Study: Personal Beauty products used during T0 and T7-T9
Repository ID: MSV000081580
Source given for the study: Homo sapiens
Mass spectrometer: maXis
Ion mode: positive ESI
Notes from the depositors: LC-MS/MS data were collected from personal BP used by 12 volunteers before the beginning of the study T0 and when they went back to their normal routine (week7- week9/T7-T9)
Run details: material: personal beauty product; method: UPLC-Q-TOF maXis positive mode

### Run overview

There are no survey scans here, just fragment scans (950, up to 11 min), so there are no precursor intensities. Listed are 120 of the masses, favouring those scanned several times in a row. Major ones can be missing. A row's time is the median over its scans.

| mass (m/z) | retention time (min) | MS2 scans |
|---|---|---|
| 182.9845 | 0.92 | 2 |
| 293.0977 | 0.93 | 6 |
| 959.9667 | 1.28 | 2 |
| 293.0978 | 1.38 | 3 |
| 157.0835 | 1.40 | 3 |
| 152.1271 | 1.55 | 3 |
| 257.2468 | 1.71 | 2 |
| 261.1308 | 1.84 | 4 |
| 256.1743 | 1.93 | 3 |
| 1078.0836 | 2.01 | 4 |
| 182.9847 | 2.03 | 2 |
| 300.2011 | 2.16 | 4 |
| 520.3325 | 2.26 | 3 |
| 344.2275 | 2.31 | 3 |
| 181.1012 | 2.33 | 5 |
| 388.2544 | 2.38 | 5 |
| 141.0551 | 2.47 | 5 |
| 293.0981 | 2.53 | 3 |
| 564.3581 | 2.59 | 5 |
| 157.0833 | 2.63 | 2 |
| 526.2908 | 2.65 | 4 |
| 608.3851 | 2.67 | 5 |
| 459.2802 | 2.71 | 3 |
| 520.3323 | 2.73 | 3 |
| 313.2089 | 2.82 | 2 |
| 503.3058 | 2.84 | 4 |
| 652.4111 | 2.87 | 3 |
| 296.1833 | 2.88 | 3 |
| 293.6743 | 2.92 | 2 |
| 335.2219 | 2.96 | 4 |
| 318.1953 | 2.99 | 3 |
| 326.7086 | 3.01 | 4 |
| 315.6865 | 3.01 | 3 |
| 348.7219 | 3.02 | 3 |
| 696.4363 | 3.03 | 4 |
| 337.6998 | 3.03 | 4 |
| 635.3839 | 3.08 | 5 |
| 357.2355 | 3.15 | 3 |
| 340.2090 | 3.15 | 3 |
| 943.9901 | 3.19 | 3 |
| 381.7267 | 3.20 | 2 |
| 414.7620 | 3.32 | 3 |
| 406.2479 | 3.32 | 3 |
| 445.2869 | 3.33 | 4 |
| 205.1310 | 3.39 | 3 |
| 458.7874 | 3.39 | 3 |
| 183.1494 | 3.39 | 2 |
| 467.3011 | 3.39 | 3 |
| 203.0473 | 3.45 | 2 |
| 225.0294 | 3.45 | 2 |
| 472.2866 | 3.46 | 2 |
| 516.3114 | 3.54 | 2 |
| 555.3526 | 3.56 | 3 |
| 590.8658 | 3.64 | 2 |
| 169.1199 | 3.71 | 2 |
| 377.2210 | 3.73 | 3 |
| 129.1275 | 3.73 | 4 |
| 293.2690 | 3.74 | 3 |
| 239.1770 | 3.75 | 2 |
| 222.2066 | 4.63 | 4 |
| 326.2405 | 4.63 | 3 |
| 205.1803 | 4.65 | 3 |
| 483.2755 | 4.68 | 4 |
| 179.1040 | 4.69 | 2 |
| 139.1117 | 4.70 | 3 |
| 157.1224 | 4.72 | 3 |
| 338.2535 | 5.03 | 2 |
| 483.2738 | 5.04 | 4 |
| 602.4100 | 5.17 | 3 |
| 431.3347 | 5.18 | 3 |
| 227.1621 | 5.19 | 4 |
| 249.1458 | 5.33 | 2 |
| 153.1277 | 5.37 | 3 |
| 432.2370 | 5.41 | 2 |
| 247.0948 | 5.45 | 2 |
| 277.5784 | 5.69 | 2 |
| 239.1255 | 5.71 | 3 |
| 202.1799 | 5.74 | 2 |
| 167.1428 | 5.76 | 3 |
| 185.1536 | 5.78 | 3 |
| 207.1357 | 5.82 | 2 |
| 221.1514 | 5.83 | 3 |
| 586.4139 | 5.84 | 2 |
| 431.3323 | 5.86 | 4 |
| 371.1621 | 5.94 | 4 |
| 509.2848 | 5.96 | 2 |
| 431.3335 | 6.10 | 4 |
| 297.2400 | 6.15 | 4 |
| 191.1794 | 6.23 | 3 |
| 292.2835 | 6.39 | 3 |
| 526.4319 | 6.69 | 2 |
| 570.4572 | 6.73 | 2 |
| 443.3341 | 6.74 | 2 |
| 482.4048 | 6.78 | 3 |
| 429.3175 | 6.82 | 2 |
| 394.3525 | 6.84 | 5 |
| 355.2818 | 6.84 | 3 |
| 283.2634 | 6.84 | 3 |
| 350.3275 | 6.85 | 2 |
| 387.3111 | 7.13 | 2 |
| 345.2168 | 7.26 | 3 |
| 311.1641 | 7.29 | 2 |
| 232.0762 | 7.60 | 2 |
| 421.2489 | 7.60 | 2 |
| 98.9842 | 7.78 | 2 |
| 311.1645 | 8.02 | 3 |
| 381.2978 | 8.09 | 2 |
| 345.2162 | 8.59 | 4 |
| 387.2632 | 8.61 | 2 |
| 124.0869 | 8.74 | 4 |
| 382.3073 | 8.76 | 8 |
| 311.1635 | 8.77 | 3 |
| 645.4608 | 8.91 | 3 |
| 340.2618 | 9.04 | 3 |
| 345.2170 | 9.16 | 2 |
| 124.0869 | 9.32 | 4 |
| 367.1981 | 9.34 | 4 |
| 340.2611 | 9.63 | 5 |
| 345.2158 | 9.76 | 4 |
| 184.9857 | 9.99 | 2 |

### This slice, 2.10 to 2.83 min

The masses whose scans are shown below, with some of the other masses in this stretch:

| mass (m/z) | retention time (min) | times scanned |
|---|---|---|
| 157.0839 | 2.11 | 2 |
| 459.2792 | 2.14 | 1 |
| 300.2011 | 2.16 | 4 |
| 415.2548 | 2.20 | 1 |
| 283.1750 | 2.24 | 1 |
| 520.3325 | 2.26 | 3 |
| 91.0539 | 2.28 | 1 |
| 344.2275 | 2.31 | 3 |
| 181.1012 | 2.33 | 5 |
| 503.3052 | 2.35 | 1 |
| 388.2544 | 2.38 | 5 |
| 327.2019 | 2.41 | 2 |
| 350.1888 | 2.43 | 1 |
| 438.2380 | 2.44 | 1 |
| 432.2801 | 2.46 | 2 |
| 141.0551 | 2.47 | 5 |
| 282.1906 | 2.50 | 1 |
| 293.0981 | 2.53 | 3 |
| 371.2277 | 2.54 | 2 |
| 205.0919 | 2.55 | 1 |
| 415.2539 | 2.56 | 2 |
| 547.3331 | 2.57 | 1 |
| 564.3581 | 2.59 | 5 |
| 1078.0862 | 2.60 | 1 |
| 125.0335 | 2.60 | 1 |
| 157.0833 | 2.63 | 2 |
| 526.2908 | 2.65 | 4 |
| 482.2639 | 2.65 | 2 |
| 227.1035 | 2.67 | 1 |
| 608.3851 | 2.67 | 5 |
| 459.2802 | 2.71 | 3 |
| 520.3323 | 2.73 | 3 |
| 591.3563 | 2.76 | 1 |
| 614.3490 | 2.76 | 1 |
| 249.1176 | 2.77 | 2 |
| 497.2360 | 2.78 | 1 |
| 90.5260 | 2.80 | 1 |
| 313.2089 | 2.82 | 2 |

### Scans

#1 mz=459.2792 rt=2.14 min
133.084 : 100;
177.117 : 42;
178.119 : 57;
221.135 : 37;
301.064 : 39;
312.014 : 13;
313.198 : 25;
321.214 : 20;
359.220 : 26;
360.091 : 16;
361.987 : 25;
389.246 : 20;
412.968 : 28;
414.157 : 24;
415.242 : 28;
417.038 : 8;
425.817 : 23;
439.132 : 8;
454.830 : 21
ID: Likely decaethylene glycol, OCCOCCOCCOCCOCCOCCOCCOCCOCCOCCO (C20H42O11, [M+H]+). Much of the strong signal is not assigned to this ion.

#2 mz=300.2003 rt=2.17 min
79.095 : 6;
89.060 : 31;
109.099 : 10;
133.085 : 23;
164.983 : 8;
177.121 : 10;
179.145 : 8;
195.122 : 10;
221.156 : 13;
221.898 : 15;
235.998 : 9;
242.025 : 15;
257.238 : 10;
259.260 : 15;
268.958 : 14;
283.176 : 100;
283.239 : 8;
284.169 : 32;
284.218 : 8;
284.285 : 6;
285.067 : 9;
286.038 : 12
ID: By mass alone: 89.060 C4H9O2+. Often a marker: 89.060 (polyethylene glycol unit); isomers are possible. Formula: undetermined. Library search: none.

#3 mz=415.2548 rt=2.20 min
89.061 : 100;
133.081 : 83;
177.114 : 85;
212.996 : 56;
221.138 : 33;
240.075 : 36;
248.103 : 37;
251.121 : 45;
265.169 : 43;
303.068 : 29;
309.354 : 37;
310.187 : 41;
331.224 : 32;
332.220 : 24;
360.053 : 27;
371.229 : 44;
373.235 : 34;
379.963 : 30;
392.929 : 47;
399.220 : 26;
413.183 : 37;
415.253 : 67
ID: Best ion formula, uncertain: C18H39O10+. Much of the strong signal is not assigned to this ion.

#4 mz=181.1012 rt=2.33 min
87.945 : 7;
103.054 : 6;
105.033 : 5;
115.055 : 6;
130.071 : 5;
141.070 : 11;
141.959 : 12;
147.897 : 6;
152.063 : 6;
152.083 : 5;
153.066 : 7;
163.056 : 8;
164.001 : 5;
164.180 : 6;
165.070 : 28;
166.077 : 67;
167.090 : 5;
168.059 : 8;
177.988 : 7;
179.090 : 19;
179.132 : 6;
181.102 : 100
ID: The ion is C14H13+. (p = 0.96)

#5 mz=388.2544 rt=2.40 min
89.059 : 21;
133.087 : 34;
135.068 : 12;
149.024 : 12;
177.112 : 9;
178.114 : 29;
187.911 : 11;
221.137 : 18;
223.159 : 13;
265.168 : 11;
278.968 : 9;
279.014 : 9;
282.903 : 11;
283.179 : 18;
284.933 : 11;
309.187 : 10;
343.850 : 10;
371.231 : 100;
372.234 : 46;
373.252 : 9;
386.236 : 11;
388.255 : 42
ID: Best ion formula, uncertain: C16H38NO9+. A better scan would help confirm this.

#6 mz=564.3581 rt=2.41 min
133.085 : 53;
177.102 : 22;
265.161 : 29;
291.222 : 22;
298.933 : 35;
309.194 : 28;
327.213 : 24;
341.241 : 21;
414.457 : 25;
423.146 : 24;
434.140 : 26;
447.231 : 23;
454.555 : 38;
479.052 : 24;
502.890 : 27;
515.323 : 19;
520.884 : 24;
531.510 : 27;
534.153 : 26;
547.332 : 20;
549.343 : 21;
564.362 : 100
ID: Precursor loses NH3 to 547.332. The ion is C24H54NO13+. A better scan would help confirm this. Much of the strong signal is not assigned to this ion.

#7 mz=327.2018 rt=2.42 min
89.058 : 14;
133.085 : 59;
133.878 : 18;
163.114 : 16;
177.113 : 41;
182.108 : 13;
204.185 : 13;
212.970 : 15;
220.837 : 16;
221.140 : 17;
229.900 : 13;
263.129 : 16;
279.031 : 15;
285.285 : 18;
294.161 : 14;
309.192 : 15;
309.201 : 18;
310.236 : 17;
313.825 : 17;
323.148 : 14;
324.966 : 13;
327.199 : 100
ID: Precursor loses H2O to 309.192. Tentatively heptaethylene glycol, OCCOCCOCCOCCOCCOCCOCCO (C14H30O8, [M+H]+). Much of the strong signal is not assigned to this ion.

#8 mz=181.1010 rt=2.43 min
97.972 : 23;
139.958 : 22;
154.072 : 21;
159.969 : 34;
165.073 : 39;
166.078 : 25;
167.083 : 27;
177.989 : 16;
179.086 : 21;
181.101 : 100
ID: The ion is C14H13+. A better scan would help confirm this. Much of the strong signal is not assigned to this ion.

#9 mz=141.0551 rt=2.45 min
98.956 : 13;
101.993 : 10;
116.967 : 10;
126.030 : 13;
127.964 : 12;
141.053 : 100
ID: Best ion formula, uncertain: C7H9O3+.

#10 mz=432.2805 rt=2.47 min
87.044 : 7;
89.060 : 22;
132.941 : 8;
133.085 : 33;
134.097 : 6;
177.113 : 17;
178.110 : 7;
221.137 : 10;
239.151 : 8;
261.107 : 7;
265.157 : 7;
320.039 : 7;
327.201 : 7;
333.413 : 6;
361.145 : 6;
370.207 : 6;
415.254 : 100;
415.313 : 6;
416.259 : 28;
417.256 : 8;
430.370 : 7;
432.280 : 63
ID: Precursor loses NH3 to 415.254. Likely Nonaethylene glycol, OCCOCCOCCOCCOCCOCCOCCOCCOCCO (C18H38O10, [M+NH4]+). (p = 0.79).
Ranked candidates for C18H38O10 [M+NH4]+:
  Nonaethylene glycol, OCCOCCOCCOCCOCCOCCOCCOCCOCCO, p=79%
  other, p=21%

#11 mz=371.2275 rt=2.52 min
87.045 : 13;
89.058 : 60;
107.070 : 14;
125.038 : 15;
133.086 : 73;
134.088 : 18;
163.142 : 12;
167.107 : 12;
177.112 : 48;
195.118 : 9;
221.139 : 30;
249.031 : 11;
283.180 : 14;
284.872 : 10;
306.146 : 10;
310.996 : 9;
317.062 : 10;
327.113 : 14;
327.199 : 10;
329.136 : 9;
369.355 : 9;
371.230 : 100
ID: The ion is C16H35O9+. Possibly formed in the source. (p = 0.96)

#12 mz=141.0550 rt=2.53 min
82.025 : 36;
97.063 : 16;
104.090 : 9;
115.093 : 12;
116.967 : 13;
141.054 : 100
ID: Best ion formula, uncertain: C7H9O3+.

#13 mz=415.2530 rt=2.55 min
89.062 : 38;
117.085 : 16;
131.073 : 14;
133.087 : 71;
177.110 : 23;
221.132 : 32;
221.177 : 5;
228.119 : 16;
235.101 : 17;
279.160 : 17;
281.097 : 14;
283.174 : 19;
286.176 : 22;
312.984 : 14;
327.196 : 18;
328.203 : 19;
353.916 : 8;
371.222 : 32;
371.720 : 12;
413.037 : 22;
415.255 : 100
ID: The ion is C18H39O10+.

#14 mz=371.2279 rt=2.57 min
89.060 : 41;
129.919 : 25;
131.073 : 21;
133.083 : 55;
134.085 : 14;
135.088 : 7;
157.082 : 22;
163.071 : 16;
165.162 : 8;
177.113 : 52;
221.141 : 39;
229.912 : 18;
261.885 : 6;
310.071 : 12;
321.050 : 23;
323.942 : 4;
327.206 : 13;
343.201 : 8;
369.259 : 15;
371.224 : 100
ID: The ion is C16H35O9+. Possibly formed in the source. Much of the strong signal is not assigned to this ion.

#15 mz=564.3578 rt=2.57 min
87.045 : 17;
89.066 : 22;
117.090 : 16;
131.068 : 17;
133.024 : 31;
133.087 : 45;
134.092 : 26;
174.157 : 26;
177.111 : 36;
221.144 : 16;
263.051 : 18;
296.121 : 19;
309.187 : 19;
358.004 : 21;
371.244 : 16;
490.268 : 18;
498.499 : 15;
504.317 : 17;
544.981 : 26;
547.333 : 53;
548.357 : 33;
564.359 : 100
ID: Precursor loses NH3 to 547.333. Best ion formula, uncertain: C24H54NO13+.

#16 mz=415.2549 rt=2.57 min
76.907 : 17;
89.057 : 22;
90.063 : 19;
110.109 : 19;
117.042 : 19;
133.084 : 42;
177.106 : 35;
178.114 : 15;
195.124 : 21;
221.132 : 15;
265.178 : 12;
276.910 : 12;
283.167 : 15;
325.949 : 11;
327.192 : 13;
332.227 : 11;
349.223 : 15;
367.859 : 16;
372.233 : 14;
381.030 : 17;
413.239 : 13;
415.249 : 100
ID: Best ion formula, uncertain: C18H39O10+. Much of the strong signal is not assigned to this ion.

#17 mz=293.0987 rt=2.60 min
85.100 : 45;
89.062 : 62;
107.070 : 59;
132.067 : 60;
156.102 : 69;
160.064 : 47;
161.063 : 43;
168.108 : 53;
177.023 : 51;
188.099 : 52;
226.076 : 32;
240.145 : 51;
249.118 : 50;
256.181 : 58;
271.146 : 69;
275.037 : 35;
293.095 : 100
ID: [M+H]+ of C10H16N2O8; a weak lead is EDTA, O=C(O)CN(CCN(CC(=O)O)CC(=O)O)CC(=O)O or something close to it. Much of the strong signal is not assigned to this ion.

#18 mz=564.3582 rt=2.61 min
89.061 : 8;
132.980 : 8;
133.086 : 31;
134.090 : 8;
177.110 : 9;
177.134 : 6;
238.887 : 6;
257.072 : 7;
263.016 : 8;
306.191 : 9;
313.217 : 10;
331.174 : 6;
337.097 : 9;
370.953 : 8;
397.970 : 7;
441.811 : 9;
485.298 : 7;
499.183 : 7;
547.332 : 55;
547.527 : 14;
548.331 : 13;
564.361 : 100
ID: Precursor loses NH3 to 547.332. Best ion formula, uncertain: C24H54NO13+. (p = 0.75)

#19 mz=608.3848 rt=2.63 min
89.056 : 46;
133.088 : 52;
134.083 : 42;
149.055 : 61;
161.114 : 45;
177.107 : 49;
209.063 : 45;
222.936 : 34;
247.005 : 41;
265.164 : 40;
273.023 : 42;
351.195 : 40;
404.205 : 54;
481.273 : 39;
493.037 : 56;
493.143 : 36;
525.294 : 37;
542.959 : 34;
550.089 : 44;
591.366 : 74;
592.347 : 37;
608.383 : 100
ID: Best ion formula, uncertain: C26H58NO14+. A better scan would help confirm this. Much of the strong signal is not assigned to this ion.

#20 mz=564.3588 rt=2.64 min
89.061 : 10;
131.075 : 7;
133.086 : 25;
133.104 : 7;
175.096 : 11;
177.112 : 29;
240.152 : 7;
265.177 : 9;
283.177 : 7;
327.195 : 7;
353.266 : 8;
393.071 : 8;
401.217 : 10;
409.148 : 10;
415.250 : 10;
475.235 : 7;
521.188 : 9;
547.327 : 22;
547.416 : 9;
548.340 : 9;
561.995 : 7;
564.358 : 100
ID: Best ion formula, uncertain: C24H54NO13+.

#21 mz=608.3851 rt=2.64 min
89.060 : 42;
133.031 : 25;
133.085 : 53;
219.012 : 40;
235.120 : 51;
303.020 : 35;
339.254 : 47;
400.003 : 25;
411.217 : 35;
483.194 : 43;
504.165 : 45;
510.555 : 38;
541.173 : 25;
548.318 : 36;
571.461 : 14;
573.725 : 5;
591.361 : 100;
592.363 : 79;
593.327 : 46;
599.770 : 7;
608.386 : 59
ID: Precursor loses NH3 to 591.361. Best ion formula, uncertain: C26H58NO14+. A better scan would help confirm this.

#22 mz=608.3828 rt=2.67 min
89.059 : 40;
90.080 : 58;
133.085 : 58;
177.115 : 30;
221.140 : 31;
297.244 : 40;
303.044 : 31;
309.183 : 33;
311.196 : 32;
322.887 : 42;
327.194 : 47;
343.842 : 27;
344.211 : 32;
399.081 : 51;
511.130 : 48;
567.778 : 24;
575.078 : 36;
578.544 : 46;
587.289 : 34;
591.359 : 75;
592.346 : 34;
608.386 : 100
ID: Precursor loses NH3 to 591.359. Best ion formula, uncertain: C26H58NO14+. A better scan would help confirm this.

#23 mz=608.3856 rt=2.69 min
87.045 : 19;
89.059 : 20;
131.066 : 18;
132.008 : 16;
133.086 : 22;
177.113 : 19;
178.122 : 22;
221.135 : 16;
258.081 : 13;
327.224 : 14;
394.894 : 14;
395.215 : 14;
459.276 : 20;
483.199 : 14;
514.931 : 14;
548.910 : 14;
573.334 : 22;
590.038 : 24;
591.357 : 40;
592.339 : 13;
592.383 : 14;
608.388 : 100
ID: Precursor loses NH3 to 591.357. Best ion formula, uncertain: C26H58NO14+.

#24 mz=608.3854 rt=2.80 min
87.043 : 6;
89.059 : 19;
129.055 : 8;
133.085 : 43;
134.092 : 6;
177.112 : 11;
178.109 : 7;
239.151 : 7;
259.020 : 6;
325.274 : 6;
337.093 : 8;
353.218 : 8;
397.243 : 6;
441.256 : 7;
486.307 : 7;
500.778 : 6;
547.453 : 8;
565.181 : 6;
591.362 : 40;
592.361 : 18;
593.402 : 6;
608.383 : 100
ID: C26H54O14, seen as [M+NH4]+; assigned to HO-PEG13-OH, OCCOCCOCCOCCOCCOCCOCCOCCOCCOCCOCCOCCOCCO. (p = 1.00).
Ranked candidates for C26H54O14 [M+NH4]+:
  HO-PEG13-OH, OCCOCCOCCOCCOCCOCCOCCOCCOCCOCCOCCOCCOCCO, p=100%
  other, p=0%

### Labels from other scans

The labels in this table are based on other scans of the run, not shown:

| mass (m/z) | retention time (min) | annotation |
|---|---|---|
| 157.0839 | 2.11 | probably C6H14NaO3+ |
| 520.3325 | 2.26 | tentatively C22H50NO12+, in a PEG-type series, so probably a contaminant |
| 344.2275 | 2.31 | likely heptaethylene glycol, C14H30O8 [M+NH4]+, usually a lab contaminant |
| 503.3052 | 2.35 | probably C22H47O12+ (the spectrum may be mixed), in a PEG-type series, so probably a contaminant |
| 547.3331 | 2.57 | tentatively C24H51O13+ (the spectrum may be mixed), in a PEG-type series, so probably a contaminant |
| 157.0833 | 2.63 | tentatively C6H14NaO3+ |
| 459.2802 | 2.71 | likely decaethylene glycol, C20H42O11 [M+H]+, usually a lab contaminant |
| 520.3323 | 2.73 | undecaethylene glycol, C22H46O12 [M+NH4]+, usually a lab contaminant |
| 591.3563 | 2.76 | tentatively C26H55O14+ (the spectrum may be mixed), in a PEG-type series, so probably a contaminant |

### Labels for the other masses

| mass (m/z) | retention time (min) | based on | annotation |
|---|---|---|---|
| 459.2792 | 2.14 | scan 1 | likely decaethylene glycol, C20H42O11 [M+H]+ (the spectrum may be mixed), usually a lab contaminant |
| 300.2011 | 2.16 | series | likely an ethoxylated polymer, in a series 44.026 Da apart in neutral mass |
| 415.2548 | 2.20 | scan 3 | tentatively C18H39O10+ (the spectrum may be mixed), in a PEG-type series, so probably a contaminant |
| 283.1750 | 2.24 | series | likely an ethoxylated polymer, in a series 44.026 Da apart in neutral mass |
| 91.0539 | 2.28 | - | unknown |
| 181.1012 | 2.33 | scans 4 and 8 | C14H13+ |
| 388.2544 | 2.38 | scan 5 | tentatively C16H38NO9+, in a PEG-type series, so probably a contaminant |
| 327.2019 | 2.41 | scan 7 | tentatively heptaethylene glycol, C14H30O8 [M+H]+ (the spectrum may be mixed), usually a lab contaminant |
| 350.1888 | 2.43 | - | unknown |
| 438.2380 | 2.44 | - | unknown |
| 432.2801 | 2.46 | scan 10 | likely Nonaethylene glycol, C18H38O10 [M+NH4]+, usually a lab contaminant |
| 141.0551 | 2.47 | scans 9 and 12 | tentatively C7H9O3+ |
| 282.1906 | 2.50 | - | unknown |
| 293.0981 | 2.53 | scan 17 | tentatively EDTA or an isomer, C10H16N2O8 [M+H]+ (the spectrum may be mixed), usually a lab contaminant |
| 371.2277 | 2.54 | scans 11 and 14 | C16H35O9+, in a PEG-type series, so probably a contaminant |
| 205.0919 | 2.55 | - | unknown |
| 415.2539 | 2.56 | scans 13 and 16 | probably C18H39O10+, in a PEG-type series, so probably a contaminant |
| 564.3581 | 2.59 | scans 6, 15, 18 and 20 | probably C24H54NO13+ (the spectrum may be mixed), in a PEG-type series, so probably a contaminant |
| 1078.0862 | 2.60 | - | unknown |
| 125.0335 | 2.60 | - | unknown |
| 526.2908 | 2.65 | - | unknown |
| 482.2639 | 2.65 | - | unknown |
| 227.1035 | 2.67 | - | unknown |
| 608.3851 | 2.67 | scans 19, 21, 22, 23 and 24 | HO-PEG13-OH, C26H54O14 [M+NH4]+, usually a lab contaminant |
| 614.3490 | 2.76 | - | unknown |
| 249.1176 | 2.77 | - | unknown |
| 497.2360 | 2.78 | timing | probably [M+K]+ of the molecule that gives 459.2802 (likely decaethylene glycol), usually a lab contaminant |
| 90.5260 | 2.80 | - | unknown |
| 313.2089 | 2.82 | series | likely an ethoxylated polymer, in a series 44.026 Da apart in neutral mass |

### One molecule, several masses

- At 2.71 min, 2 masses probably come from one molecule, likely decaethylene glycol (C20H42O11), usually a lab contaminant: 459.2802 [M+H]+ and 497.2360 [M+K]+.